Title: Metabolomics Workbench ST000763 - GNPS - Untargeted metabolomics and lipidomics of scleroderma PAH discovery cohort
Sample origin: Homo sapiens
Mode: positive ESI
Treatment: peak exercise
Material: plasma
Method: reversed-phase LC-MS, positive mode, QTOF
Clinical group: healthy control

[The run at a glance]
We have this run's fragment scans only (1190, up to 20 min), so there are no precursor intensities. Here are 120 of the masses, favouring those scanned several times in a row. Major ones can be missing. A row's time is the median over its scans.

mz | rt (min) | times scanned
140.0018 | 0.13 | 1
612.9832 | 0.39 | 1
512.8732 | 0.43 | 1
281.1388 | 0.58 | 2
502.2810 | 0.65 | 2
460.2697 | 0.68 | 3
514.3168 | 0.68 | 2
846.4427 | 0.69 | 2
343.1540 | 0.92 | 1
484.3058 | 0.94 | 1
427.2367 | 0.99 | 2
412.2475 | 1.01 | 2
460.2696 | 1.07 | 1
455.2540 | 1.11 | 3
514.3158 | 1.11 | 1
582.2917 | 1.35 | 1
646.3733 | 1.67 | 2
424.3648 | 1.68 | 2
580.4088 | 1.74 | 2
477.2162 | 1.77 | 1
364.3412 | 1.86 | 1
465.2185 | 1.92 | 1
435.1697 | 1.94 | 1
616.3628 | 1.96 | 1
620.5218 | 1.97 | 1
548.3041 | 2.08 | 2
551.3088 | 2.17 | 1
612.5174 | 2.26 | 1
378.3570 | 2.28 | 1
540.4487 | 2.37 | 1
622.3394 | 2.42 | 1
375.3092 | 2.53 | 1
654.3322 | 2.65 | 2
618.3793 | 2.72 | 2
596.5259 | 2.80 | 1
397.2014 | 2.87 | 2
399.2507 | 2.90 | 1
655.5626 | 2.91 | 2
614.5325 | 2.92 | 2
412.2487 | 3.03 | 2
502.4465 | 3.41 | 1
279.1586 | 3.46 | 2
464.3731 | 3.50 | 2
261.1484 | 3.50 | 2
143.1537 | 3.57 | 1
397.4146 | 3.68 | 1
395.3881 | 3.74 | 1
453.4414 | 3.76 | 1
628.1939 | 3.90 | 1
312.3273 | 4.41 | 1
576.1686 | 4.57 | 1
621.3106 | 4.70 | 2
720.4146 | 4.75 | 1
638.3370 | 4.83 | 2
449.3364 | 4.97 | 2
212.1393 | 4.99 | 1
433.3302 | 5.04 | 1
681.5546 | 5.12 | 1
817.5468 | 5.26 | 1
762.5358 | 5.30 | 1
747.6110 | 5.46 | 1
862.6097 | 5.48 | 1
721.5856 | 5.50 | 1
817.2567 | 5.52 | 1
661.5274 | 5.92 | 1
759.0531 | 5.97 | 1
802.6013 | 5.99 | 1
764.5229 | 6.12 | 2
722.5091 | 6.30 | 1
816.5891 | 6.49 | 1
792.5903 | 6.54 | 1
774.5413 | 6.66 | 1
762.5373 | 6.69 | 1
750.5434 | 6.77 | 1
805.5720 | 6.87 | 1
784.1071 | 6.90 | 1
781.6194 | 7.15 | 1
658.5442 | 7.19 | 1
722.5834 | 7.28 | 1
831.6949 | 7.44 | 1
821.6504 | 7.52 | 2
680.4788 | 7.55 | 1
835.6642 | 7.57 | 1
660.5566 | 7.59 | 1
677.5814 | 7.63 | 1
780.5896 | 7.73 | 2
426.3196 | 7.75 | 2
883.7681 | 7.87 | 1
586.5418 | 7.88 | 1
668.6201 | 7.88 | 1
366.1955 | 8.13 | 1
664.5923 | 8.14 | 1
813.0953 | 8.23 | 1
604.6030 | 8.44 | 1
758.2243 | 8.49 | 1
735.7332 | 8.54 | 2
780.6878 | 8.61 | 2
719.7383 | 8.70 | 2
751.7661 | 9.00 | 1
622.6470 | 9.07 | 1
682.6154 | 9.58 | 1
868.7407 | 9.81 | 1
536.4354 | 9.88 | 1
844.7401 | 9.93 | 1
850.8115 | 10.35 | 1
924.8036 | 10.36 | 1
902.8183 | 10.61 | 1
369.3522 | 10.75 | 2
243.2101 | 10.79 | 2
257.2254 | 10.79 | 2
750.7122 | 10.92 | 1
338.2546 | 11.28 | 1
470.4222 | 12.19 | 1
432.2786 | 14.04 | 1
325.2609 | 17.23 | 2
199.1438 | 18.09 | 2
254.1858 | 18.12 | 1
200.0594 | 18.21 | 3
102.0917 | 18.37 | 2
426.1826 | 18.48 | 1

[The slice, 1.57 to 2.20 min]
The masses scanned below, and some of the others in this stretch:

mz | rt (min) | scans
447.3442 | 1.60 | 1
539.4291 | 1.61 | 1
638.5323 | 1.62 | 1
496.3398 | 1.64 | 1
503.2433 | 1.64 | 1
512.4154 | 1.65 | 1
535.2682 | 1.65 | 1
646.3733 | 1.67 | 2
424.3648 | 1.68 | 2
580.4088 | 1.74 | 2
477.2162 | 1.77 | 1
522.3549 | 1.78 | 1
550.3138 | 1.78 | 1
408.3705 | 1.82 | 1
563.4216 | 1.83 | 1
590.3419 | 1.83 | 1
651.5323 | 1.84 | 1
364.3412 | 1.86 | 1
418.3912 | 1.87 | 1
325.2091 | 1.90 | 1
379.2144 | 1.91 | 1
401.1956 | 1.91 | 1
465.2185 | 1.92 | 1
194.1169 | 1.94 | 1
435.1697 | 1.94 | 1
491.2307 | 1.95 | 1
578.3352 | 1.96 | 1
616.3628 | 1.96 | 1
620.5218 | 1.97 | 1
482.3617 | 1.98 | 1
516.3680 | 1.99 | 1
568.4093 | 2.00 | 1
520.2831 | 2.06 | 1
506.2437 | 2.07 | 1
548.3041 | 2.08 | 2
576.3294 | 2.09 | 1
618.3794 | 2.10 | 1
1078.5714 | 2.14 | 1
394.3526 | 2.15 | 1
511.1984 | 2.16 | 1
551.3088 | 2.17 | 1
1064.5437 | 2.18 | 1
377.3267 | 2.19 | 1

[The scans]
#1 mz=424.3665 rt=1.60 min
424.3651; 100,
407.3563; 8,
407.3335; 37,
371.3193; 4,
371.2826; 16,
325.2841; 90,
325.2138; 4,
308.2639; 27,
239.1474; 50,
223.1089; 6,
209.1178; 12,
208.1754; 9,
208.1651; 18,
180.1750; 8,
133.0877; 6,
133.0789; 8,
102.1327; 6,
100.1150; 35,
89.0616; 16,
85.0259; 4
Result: Tentative composition C22H50NO6+. This ion alone may not settle the call.

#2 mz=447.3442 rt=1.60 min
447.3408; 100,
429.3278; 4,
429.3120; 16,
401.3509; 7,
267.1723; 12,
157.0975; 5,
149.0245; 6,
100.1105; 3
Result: Tentative composition C26H48NaO4+. This scan alone may not settle the call.

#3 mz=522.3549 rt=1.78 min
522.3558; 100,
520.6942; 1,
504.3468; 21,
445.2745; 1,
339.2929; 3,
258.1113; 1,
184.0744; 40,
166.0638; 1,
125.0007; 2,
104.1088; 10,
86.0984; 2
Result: Composition C26H53NO7P+; not identified further. Class: Glycerophospholipids.

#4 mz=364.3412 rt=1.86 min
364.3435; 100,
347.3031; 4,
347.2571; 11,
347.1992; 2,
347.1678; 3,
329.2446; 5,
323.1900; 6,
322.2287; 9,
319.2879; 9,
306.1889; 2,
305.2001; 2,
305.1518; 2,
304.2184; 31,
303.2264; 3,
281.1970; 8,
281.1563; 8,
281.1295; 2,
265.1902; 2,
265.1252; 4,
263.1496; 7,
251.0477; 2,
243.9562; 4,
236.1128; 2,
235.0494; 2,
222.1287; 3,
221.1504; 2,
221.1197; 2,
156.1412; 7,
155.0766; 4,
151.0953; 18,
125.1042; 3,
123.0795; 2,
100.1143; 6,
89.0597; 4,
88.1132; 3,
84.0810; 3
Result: Small ions: 89.0597 C4H9O2+, 88.1132 C5H14N+, 84.0810 C5H10N+.

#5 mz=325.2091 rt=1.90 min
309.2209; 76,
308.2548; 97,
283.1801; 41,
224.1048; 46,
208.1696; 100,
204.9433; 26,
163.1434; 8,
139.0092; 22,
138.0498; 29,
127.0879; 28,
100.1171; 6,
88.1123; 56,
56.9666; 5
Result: Small ions: 163.1434 C7H19N2O2+, 127.0879 C6H11N2O+, 88.1123 C5H14N+.

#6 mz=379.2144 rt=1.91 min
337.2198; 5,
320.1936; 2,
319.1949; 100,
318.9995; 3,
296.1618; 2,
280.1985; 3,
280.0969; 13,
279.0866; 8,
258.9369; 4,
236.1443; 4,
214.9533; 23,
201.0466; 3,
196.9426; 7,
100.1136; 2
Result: Precursor loses C2H4O2 to 319.1949. Tentative formulas, best first: C22H27N4O2+, score 0.11.

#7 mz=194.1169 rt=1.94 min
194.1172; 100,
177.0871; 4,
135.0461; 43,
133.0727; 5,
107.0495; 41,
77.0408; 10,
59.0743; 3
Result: Tentative composition C11H16NO2+. This scan alone may not settle the call.

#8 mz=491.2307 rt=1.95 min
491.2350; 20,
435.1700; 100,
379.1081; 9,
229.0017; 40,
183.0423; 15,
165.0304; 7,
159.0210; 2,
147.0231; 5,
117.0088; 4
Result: Precursor loses C4H8 to 435.1700. Tentative composition C23H41O7P2+. Class: Benzene and substituted derivatives.

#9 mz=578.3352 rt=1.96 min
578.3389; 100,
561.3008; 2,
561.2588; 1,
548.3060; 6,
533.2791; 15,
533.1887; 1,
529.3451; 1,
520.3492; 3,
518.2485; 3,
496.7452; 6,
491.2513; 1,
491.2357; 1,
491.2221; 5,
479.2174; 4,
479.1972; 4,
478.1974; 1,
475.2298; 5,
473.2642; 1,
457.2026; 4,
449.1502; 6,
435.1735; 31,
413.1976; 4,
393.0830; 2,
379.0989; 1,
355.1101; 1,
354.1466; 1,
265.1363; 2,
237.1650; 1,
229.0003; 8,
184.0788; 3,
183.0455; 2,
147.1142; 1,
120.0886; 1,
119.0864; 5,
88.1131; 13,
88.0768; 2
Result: Precursor loses C2H7N to 533.2791. Small ions: 119.0864 C9H11+, 88.1131 C5H14N+, 88.0768 C4H10NO+.

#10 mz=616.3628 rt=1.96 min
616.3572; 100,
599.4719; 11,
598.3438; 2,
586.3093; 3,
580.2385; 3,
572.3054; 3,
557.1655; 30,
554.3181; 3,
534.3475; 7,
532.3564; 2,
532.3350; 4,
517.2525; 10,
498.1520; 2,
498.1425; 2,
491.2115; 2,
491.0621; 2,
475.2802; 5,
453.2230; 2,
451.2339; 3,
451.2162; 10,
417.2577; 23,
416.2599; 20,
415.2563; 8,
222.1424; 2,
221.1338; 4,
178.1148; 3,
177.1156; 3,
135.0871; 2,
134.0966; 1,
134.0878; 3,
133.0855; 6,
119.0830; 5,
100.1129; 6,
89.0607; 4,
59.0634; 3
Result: Small ions: 100.1129 C6H14N+, 89.0607 C4H9O2+.

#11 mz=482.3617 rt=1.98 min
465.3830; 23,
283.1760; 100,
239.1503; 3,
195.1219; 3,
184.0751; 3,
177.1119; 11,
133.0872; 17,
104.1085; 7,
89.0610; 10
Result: Tentative composition C24H53NO6P+.

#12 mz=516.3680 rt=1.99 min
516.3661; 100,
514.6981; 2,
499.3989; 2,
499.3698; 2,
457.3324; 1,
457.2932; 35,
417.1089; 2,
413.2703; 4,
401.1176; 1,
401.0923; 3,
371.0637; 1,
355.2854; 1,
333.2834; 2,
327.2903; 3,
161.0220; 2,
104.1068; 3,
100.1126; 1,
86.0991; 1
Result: Precursor loses C3H9N to 457.2932. Small ions: 104.1068 C5H14NO+. Tentative formulas, best first: C31H50NO5+, score 0.41.

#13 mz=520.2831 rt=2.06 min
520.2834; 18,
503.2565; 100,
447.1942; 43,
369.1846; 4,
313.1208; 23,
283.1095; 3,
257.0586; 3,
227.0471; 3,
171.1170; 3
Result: Precursor loses NH3 to 503.2565. Tentative formulas, best first: C27H42N3O5S+, score 0.21; C28H43NO6P+, score 0.16; C30H38N3O5+, score 0.15.

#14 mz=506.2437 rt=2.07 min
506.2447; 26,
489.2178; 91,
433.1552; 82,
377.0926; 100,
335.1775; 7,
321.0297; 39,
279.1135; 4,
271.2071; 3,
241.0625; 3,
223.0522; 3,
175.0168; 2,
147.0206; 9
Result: Precursor loses NH3 to 489.2178. Likely formula C23H38O7P2 ([M+NH4]+, ion C23H42NO7P2+).
Possible structures for C23H38O7P2 [M+NH4]+ (probability): 0.18 CC(C)(C)c1cc(C(C)(C)C)c(OP2OCC3(CO2)COP(=O)(O)OC3)c(C(C)(C)C)c1 (in silico) | 0.82 none of these

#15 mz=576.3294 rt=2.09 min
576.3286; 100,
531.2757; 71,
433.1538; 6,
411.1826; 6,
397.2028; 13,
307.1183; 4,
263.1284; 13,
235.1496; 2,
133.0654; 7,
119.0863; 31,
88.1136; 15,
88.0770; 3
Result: Small ions: 119.0863 C9H11+, 88.1136 C5H14N+.

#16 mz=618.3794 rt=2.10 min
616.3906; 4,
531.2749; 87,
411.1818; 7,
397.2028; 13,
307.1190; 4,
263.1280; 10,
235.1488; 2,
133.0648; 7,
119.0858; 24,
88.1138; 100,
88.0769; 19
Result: Small ions: 119.0858 C9H11+, 88.0769 C4H10NO+.

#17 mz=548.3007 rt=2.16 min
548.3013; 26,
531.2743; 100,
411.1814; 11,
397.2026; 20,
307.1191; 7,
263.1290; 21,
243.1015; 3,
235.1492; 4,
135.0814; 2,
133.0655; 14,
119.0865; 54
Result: Precursor loses NH3 to 531.2743. Likely formula C33H38O6 ([M+NH4]+, ion C33H42NO6+).

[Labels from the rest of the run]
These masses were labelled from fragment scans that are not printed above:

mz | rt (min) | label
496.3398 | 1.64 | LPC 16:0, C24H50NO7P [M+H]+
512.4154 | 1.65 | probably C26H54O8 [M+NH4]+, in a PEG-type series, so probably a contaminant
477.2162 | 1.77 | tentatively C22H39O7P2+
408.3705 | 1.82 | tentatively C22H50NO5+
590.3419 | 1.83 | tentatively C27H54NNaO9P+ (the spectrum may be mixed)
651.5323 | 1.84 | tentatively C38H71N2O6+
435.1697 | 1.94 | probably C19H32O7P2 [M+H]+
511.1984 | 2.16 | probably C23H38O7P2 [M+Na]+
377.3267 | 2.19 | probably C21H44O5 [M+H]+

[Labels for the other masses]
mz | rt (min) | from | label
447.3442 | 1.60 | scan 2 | tentatively C26H48NaO4+
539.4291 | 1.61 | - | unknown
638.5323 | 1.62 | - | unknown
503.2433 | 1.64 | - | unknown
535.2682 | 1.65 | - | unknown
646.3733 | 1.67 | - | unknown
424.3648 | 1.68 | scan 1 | tentatively C22H50NO6+, in a PEG-type series, so probably a contaminant
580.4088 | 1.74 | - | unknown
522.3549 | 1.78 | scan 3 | C26H53NO7P+
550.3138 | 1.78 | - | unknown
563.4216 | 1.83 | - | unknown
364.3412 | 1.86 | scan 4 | unknown
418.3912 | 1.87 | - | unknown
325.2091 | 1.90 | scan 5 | unknown
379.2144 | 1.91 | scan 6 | unknown
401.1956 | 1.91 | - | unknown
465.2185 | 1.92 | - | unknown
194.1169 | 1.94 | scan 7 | tentatively C11H16NO2+
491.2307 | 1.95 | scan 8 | tentatively C23H41O7P2+
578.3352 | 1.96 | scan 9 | unknown
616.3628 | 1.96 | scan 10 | unknown
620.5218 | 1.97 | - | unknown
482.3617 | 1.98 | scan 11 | tentatively C24H53NO6P+
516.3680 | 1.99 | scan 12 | unknown
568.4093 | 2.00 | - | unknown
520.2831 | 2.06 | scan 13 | unknown
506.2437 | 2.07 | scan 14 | probably C23H38O7P2 [M+NH4]+
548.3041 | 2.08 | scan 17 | probably C33H38O6 [M+NH4]+
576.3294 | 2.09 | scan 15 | unknown
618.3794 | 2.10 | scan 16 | unknown
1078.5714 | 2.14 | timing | probably [2M+NH4]+ of the molecule that gives 548.3041 (C33H38O6)
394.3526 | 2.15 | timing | probably [M+NH4]+ of the molecule that gives 377.3267 (C21H44O5)
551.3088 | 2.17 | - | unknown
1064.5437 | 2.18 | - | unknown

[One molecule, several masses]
- At 2.08 min, 2 masses probably come from one molecule, C33H38O6: 548.3041 [M+NH4]+ and 1078.5714 [2M+NH4]+.
- At 2.19 min, 2 masses probably come from one molecule, C21H44O5: 377.3267 [M+H]+ and 394.3526 [M+NH4]+.